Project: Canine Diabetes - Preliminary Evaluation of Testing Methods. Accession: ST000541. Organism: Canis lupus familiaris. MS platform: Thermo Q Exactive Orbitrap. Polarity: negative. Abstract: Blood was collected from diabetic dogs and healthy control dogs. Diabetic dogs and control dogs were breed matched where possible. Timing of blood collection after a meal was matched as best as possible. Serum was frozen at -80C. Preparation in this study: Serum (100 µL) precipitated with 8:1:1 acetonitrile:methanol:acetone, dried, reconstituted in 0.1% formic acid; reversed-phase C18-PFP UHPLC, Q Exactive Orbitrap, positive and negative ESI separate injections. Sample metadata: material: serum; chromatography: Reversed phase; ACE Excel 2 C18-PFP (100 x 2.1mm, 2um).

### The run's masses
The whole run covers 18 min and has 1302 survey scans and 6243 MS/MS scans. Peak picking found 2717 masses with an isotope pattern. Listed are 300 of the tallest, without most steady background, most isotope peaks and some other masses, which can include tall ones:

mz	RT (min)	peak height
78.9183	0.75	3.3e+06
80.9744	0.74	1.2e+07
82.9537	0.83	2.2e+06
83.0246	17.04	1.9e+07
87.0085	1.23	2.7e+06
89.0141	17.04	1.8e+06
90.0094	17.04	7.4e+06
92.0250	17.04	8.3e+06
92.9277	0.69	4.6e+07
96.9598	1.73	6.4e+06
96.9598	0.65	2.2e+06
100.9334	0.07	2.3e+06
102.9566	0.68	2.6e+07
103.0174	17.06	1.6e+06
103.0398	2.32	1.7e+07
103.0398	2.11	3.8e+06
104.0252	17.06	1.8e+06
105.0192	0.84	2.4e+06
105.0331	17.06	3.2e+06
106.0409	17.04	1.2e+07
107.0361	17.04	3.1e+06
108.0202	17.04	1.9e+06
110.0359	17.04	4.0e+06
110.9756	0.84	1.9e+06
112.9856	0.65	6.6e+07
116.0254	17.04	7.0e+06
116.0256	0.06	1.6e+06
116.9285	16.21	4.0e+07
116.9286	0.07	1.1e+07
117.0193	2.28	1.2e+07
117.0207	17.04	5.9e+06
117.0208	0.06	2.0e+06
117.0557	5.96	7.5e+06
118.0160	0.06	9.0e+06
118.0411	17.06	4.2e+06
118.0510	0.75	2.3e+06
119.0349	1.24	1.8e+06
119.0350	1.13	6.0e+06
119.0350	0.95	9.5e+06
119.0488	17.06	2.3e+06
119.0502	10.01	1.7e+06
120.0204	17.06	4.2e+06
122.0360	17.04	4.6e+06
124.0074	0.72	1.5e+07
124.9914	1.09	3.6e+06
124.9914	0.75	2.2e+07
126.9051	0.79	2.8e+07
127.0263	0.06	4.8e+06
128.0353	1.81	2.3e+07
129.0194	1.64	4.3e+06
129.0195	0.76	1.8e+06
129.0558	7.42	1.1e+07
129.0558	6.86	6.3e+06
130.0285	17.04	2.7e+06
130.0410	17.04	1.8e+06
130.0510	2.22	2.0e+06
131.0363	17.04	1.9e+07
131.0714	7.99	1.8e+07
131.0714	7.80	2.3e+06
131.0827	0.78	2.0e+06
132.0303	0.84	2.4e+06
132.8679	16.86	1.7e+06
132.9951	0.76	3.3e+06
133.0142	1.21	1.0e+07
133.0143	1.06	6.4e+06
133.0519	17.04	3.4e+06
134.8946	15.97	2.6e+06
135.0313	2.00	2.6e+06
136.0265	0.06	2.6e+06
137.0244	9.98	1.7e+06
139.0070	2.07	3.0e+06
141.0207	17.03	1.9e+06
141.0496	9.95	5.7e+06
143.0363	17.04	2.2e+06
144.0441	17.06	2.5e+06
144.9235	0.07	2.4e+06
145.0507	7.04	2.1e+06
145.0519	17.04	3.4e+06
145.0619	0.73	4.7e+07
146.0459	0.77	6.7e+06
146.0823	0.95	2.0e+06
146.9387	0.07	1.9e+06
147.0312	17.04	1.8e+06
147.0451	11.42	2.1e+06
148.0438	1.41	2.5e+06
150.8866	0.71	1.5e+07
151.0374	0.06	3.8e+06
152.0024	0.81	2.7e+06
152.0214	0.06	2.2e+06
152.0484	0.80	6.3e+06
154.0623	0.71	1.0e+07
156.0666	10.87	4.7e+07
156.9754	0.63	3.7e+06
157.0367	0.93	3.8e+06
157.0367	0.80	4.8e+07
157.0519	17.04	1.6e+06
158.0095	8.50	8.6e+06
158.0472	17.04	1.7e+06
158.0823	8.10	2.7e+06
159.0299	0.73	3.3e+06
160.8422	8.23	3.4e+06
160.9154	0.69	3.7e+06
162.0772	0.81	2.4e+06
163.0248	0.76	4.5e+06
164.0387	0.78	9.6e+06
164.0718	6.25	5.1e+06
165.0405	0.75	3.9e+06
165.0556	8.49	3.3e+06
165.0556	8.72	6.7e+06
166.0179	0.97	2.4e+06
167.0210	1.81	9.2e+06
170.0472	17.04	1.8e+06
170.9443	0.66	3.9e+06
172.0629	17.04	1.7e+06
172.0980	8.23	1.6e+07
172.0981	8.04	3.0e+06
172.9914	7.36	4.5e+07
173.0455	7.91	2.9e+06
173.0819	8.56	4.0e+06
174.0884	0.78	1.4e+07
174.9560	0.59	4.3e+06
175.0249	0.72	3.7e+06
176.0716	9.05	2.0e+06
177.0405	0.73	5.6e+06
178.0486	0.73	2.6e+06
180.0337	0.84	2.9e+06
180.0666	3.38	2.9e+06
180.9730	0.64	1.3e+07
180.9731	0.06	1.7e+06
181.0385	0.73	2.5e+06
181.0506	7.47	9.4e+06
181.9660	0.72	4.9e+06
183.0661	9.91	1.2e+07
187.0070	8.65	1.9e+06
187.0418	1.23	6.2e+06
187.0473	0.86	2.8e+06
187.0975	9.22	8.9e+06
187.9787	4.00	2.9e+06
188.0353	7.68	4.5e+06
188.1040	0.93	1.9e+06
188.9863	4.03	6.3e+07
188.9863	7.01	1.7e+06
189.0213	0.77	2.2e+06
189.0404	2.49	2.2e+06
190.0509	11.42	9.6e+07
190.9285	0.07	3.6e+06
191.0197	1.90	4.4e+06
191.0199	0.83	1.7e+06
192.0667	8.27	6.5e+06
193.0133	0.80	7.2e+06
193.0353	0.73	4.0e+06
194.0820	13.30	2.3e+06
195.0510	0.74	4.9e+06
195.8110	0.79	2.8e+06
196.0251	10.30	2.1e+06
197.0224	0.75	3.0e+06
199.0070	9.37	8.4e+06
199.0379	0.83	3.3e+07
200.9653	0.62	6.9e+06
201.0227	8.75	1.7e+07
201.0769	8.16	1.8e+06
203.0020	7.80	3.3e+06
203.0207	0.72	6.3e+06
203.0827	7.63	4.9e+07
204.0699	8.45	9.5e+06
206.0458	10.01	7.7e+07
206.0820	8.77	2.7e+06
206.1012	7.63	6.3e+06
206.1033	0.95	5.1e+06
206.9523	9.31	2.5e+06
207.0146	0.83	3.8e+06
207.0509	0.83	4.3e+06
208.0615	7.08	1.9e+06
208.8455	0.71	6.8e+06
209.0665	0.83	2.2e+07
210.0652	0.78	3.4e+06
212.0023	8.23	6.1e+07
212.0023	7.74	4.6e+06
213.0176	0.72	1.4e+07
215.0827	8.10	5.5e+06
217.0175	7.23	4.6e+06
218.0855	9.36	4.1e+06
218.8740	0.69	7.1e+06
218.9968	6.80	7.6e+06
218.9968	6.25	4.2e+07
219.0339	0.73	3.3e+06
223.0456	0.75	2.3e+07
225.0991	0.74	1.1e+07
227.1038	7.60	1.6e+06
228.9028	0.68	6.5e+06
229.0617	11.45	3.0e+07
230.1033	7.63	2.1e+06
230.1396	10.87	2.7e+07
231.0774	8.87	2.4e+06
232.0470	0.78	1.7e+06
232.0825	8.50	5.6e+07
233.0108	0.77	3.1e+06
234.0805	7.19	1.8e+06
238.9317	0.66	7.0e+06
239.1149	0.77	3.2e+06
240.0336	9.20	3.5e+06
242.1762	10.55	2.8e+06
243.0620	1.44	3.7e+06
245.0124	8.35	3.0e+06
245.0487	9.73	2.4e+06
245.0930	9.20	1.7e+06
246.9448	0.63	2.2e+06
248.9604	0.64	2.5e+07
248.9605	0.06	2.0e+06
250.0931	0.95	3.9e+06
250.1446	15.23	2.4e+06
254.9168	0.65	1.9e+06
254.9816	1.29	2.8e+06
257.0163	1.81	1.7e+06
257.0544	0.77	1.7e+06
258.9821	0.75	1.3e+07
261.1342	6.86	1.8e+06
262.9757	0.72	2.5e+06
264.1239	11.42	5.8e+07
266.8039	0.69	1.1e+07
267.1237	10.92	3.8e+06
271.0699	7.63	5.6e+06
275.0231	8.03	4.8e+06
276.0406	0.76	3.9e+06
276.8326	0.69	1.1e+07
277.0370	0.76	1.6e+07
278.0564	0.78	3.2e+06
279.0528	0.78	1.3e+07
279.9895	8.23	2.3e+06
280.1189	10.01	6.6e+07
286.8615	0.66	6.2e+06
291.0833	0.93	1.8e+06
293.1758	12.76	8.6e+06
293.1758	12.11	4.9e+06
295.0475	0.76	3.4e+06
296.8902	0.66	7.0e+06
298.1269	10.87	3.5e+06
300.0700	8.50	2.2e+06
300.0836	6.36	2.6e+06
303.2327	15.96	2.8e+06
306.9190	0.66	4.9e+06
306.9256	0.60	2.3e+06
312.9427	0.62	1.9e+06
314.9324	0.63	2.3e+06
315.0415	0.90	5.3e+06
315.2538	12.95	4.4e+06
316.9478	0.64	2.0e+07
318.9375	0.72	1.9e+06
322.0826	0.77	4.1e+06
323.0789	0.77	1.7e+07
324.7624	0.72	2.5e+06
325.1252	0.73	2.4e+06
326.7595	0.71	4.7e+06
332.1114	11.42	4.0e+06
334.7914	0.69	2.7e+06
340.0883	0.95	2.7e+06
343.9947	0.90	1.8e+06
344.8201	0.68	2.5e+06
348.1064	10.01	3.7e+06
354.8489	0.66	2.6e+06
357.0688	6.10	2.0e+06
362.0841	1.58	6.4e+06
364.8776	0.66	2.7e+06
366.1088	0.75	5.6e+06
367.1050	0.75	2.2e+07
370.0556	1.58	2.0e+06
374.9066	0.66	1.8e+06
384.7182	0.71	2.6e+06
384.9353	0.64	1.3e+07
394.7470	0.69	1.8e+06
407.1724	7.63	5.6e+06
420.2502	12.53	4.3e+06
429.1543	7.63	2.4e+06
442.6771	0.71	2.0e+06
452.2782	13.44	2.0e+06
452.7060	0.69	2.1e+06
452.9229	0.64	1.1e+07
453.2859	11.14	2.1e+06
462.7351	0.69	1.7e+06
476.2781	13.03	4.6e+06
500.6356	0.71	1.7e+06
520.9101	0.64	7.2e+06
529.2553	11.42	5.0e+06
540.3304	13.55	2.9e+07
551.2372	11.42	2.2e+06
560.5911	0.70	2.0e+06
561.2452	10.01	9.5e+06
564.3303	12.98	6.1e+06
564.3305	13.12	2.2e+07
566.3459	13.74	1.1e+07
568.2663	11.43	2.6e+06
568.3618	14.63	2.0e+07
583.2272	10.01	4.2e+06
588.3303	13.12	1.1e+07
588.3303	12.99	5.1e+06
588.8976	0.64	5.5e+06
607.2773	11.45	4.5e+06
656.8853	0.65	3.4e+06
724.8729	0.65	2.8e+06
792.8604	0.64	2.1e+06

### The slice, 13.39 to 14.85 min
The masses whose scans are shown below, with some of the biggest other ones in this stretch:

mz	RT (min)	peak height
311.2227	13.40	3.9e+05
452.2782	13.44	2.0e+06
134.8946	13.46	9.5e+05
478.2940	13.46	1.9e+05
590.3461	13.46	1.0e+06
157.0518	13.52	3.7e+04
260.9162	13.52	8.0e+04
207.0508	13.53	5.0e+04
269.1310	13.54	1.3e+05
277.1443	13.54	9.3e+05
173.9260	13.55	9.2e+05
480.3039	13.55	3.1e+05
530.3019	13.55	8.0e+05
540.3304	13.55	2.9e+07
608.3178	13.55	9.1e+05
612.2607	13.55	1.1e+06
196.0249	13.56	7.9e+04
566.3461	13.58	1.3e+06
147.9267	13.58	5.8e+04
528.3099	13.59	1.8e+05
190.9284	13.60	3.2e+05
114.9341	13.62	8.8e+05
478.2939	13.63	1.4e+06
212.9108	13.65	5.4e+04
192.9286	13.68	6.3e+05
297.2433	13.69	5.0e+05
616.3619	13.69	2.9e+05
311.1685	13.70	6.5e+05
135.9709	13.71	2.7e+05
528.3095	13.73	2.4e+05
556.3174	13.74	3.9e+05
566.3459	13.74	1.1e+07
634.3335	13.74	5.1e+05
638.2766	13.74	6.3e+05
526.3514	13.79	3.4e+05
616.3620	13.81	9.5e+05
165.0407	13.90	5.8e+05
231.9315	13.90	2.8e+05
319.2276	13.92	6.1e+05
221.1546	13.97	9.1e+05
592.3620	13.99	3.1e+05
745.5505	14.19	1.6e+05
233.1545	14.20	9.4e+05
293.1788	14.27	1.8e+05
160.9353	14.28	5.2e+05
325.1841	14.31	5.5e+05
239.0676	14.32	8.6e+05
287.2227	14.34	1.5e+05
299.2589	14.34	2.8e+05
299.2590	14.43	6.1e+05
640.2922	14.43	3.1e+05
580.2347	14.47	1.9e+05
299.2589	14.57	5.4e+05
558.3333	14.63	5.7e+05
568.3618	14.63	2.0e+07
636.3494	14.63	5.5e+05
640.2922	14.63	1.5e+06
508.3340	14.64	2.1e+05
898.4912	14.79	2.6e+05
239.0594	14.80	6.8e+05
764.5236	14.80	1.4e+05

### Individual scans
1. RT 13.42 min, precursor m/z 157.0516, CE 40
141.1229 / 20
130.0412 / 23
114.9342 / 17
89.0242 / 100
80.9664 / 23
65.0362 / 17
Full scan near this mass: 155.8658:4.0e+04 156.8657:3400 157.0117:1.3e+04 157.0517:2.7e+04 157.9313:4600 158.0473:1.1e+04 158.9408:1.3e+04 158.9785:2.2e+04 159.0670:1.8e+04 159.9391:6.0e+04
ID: Precursor loses HCN to 130.0412.

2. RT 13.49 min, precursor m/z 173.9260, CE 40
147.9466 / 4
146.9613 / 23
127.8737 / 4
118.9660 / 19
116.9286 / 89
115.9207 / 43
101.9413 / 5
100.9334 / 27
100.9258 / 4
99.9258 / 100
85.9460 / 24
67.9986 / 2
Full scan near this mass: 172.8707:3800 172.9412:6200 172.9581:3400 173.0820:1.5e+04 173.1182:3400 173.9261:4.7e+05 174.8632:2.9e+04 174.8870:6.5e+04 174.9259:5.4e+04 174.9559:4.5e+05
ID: Reads as inorganic or metal-containing ion. Estimated probability 0.80.

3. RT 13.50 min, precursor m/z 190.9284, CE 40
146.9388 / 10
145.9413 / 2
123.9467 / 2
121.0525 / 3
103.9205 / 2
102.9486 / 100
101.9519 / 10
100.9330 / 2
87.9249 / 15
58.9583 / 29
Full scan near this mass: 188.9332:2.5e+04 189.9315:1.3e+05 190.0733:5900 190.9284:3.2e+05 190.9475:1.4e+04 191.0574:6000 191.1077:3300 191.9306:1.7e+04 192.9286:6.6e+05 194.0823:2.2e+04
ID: Reads as inorganic or metal-containing ion. Estimated probability 0.80.

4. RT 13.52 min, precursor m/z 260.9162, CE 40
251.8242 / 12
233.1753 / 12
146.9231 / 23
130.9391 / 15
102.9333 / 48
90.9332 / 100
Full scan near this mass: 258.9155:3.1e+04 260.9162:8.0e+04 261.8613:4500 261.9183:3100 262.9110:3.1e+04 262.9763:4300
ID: Reads as inorganic or metal-containing ion. Estimated probability 0.80.

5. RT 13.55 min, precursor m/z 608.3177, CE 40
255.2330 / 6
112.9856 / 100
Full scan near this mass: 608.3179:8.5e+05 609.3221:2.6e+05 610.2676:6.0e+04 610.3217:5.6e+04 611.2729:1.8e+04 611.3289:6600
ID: Composition C26H52NNaO11P-; not identified further. This ion alone may not settle the call. Estimated probability 0.97.

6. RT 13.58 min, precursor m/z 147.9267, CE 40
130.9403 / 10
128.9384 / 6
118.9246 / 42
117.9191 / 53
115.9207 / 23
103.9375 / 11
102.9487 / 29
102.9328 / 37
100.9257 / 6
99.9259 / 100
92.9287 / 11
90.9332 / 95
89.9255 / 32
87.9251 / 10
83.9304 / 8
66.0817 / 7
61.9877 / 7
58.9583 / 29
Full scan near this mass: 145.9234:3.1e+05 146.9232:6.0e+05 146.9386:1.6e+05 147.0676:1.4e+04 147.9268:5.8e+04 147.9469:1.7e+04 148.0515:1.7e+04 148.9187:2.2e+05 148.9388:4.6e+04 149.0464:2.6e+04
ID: Reads as inorganic or metal-containing ion. Estimated probability 0.65.

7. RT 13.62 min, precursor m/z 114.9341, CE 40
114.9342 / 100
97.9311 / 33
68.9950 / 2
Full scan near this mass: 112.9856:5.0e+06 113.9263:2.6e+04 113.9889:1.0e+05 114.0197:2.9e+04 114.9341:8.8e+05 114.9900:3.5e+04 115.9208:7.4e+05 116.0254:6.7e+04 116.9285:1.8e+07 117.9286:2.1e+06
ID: Reads as inorganic or metal-containing ion. This scan alone may not settle the call. Estimated probability 0.78.

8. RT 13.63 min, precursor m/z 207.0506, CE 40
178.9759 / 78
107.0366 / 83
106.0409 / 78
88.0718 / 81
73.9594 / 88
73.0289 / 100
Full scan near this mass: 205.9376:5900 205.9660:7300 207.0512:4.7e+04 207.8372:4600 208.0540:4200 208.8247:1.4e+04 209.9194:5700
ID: Composition C7H11O7-; not identified further. This scan alone may not settle the call. Much of the strong signal is not assigned to this ion.

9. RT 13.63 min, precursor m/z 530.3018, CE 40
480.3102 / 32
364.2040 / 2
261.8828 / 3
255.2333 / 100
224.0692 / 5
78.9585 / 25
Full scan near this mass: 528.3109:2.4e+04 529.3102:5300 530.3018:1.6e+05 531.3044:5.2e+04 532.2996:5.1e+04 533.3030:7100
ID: Likely the lipid LPC 16:0 (C24H50NO7P, [M+Cl]-). Estimated probability 0.84.

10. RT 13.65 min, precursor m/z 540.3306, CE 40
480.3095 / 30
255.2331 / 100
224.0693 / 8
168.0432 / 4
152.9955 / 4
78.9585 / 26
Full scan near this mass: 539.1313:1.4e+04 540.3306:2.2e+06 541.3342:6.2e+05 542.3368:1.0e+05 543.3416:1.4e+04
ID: Comes out with scan 9, and the two masses fit one molecule, C24H50NO7P, as [M+Cl]- there and [M+HCOO]- here. Peaks explained: 480.3095 C23H47NO7P-, 255.2331 C16H31O2-, 78.9585 O3P-. Fragments are those of a lysophosphatidylcholine. Mass fits LPC 16:0, C24H50NO7P, as [M+HCOO]-.

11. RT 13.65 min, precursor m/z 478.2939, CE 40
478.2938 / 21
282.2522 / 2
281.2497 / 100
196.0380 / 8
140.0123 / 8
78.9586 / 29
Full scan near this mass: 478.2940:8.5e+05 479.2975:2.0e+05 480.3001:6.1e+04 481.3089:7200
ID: Fragments: 281.2497 C18H33O2-, 196.0380 C5H11NO5P-, 140.0123 C2H7NO4P-, 78.9586 O3P-. Fragments are those of a lysophosphatidylethanolamine. Mass fits LPE 18:1, C23H46NO7P, as [M-H]-.

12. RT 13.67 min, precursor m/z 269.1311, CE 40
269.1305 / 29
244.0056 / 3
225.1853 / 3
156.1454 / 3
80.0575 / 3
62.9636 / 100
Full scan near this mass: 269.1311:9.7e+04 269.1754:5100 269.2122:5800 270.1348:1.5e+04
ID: Likely formula C14H23O3P ([M-H]-, ion C14H22O3P-). Estimated probability 0.84.

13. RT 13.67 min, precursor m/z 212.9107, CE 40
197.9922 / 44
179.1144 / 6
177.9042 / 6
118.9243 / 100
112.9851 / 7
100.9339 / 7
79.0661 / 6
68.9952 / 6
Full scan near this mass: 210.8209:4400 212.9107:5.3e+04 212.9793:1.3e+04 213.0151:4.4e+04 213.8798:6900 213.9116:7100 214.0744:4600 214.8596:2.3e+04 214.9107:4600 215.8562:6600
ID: Reads as inorganic or metal-containing ion. Estimated probability 0.80. The spectrum may be mixed.

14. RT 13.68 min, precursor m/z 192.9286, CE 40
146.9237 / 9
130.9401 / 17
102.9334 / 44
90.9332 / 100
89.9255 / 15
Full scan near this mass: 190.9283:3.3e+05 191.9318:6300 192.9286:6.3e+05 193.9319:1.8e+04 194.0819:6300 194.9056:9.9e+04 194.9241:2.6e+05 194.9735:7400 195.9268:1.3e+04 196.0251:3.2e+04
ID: Reads as inorganic or metal-containing ion. Estimated probability 0.80.

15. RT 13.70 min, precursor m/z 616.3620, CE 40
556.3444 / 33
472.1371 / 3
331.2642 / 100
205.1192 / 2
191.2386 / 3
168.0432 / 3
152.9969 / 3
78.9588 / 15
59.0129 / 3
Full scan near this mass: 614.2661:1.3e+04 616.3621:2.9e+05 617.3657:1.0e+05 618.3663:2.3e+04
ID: Peaks explained: 331.2642 C22H35O2-, 78.9588 O3P-. Level 3: LPC 22:4 | C30H54NO7P | [M+HCOO]-.

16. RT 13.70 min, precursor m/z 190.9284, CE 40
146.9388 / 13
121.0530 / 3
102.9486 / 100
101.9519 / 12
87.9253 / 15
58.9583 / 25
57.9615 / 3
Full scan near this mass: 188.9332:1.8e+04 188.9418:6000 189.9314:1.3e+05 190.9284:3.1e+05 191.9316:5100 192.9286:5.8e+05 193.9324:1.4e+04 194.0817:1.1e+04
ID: Reads as inorganic or metal-containing ion. Estimated probability 0.80.

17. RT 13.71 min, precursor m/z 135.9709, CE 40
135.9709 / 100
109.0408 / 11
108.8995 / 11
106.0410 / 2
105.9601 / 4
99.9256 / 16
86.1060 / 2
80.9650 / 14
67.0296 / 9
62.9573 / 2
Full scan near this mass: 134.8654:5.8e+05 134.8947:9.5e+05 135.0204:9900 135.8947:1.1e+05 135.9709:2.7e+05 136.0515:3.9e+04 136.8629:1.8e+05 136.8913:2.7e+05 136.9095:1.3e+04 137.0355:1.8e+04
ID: Likely formula C2H3NO4S ([M-H]-, ion C2H2NO4S-).

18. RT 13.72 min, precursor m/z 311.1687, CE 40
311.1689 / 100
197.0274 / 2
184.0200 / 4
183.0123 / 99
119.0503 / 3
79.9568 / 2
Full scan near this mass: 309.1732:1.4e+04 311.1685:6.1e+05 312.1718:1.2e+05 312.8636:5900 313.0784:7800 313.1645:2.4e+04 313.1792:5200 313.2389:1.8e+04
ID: Likely formula C17H28O3S ([M-H]-, ion C17H27O3S-). Estimated probability 0.99.
Chance of each structure for C17H28O3S [M-H]-:
0.13 4-undecan-3-ylbenzenesulfonic acid, CCCCCCCCC(CC)c1ccc(S(=O)(=O)O)cc1
0.11 4-undecan-6-ylbenzenesulfonic acid, CCCCCC(CCCCC)c1ccc(S(=O)(=O)O)cc1
0.07 C11-LAS, CCCCCCC(CCCC)c1ccc(S(=O)(=O)O)cc1
0.07 4-undecan-2-ylbenzenesulfonic acid, CCCCCCCCCC(C)c1ccc(S(=O)(=O)O)cc1
0.62 something else

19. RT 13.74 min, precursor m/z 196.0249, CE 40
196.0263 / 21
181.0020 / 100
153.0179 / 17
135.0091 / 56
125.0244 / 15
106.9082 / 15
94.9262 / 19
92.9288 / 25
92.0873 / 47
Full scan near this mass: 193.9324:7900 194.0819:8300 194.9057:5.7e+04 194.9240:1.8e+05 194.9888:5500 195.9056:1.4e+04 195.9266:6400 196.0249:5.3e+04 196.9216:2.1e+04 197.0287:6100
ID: Likely formula C8H7NO5 ([M-H]-, ion C8H6NO5-). This scan alone may not settle the call. Estimated probability 0.93.
Chance of each structure for C8H7NO5 [M-H]-:
0.40 5-Nitrovanillin, COc1cc(C=O)cc([N+](=O)[O-])c1O
0.08 (4-hydroxy-3-methoxyphenyl)-nitromethanone, COc1cc(C(=O)[N+](=O)[O-])ccc1O
0.04 (2-hydroxy-3-methoxyphenyl)-nitromethanone, COc1cccc(C(=O)[N+](=O)[O-])c1O
0.48 something else

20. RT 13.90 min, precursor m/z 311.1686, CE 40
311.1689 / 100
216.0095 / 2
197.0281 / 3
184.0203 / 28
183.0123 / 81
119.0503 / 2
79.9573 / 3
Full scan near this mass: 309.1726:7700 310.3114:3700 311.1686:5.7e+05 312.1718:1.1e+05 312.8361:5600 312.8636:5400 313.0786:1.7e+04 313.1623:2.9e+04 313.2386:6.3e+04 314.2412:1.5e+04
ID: Likely formula C17H28O3S ([M-H]-, ion C17H27O3S-). Estimated probability 0.99. Likely class: Benzene and substituted derivatives.
Chance of each structure for C17H28O3S [M-H]-:
0.13 4-undecan-3-ylbenzenesulfonic acid, CCCCCCCCC(CC)c1ccc(S(=O)(=O)O)cc1
0.11 4-undecan-6-ylbenzenesulfonic acid, CCCCCC(CCCCC)c1ccc(S(=O)(=O)O)cc1
0.07 C11-LAS, CCCCCCC(CCCC)c1ccc(S(=O)(=O)O)cc1
0.07 4-undecan-2-ylbenzenesulfonic acid, CCCCCCCCCC(C)c1ccc(S(=O)(=O)O)cc1
0.62 something else

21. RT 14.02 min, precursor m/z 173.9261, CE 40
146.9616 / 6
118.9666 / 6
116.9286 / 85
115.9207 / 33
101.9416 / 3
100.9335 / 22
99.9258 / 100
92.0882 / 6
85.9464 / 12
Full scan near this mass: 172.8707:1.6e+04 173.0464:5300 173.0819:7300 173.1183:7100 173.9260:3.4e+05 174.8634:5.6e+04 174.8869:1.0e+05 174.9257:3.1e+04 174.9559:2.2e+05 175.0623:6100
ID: Reads as inorganic or metal-containing ion. Estimated probability 0.80.

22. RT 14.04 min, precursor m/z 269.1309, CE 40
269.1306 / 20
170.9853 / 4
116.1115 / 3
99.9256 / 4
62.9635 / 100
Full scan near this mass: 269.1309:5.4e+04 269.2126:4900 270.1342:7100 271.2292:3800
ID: Ion formula probably C14H22O3P-. Estimated probability 0.66.

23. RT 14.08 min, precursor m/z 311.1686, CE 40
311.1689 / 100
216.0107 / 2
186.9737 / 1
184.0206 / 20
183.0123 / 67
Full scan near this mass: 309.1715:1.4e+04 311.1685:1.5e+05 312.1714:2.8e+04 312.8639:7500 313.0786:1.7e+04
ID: [M-H]- of C17H28O3S; a weak lead is 4-undecan-2-ylbenzenesulfonic acid, CCCCCCCCCC(C)c1ccc(S(=O)(=O)O)cc1 or something close to it. Estimated probability 0.52. Likely class: Benzene and substituted derivatives.
Chance of each structure for C17H28O3S [M-H]-:
0.16 4-undecan-2-ylbenzenesulfonic acid, CCCCCCCCCC(C)c1ccc(S(=O)(=O)O)cc1
0.05 4-undecan-3-ylbenzenesulfonic acid, CCCCCCCCC(CC)c1ccc(S(=O)(=O)O)cc1
0.04 C11-LAS, CCCCCCC(CCCC)c1ccc(S(=O)(=O)O)cc1
0.75 something else

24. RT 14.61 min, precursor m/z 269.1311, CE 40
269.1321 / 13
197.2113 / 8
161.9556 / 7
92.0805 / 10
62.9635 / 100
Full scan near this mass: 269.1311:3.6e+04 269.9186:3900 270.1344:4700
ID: Likely formula C14H23O3P ([M-H]-, ion C14H22O3P-). Estimated probability 0.75.

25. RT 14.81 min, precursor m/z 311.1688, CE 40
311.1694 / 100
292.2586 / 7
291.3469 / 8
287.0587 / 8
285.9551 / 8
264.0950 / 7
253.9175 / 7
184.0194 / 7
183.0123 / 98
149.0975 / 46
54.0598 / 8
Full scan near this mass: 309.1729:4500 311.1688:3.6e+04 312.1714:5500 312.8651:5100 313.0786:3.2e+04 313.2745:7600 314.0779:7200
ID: Ranked ion formulas (unconfirmed): C17H27O3S- 0.40.

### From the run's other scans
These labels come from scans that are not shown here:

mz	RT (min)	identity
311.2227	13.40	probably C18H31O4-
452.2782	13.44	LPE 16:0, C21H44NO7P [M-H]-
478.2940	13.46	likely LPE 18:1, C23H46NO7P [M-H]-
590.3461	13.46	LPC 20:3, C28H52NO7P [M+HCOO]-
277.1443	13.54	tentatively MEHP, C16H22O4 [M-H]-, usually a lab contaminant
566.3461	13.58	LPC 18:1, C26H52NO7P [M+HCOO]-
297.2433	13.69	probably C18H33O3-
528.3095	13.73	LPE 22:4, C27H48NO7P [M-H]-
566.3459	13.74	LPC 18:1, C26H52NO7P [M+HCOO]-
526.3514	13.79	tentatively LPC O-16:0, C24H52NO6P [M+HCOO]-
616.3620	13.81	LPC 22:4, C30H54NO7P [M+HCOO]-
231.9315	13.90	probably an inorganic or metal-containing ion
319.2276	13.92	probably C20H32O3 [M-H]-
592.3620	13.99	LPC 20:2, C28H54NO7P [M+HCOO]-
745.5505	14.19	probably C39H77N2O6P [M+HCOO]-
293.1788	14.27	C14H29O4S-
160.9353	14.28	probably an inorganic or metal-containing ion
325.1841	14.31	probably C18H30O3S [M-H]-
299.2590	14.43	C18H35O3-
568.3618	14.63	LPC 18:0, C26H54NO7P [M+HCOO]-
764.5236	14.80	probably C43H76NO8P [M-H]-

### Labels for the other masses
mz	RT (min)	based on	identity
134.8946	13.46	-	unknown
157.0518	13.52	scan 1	unknown
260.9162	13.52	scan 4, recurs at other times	probably an inorganic or metal-containing ion (perhaps background, or a peak's tail)
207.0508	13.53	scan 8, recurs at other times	probably C7H11O7- (the spectrum may be mixed) (perhaps background, or a peak's tail)
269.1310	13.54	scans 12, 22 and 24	probably C14H23O3P [M-H]-
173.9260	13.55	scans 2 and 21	probably an inorganic or metal-containing ion
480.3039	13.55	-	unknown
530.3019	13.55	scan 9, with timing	probably [M+Cl]- of the molecule that gives 540.3304 (LPC 16:0)
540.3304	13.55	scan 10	LPC 16:0, C24H50NO7P [M+HCOO]-
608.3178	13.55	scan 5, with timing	probably [M+HCOO+HCOONa]- of the molecule that gives 540.3304 (LPC 16:0)
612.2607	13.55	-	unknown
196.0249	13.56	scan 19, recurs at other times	probably C8H7NO5 [M-H]- (perhaps background, or a peak's tail)
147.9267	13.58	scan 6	probably an inorganic or metal-containing ion
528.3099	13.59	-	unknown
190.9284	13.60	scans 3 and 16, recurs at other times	probably an inorganic or metal-containing ion (perhaps background, or a peak's tail)
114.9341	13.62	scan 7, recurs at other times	probably an inorganic or metal-containing ion (perhaps background, or a peak's tail)
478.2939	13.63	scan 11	LPE 18:1, C23H46NO7P [M-H]-
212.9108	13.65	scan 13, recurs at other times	probably an inorganic or metal-containing ion (perhaps background, or a peak's tail)
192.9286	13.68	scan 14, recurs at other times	probably an inorganic or metal-containing ion (perhaps background, or a peak's tail)
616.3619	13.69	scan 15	LPC 22:4, C30H54NO7P [M+HCOO]-
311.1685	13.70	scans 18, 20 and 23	tentatively 4-undecan-2-ylbenzenesulfonic acid or an isomer, C17H28O3S [M-H]-, usually a lab contaminant
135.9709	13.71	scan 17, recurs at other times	probably C2H3NO4S [M-H]- (perhaps background, or a peak's tail)
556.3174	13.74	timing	probably [M+Cl]- of the molecule that gives 566.3459 (LPC 18:1)
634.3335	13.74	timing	probably [M+HCOO+HCOONa]- of the molecule that gives 566.3459 (LPC 18:1)
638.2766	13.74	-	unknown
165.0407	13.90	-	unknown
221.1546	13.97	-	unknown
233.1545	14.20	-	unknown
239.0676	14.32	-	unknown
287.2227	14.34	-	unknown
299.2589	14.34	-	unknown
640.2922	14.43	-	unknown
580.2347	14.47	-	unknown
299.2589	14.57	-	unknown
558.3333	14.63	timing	probably [M+Cl]- of the molecule that gives 568.3618 (LPC 18:0)
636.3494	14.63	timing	probably [M+HCOO+HCOONa]- of the molecule that gives 568.3618 (LPC 18:0)
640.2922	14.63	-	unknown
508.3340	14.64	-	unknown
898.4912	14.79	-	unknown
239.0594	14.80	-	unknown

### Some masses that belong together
- At 13.55 min, 3 masses probably come from one molecule, LPC 16:0 (C24H50NO7P): 540.3304 [M+HCOO]-, 530.3019 [M+Cl]- and 608.3178 [M+HCOO+HCOONa]-.
- At 13.74 min, 3 masses probably come from one molecule, LPC 18:1 (C26H52NO7P): 566.3459 [M+HCOO]-, 556.3174 [M+Cl]- and 634.3335 [M+HCOO+HCOONa]-.
- At 14.63 min, 3 masses probably come from one molecule, LPC 18:0 (C26H54NO7P): 568.3618 [M+HCOO]-, 558.3333 [M+Cl]- and 636.3494 [M+HCOO+HCOONa]-.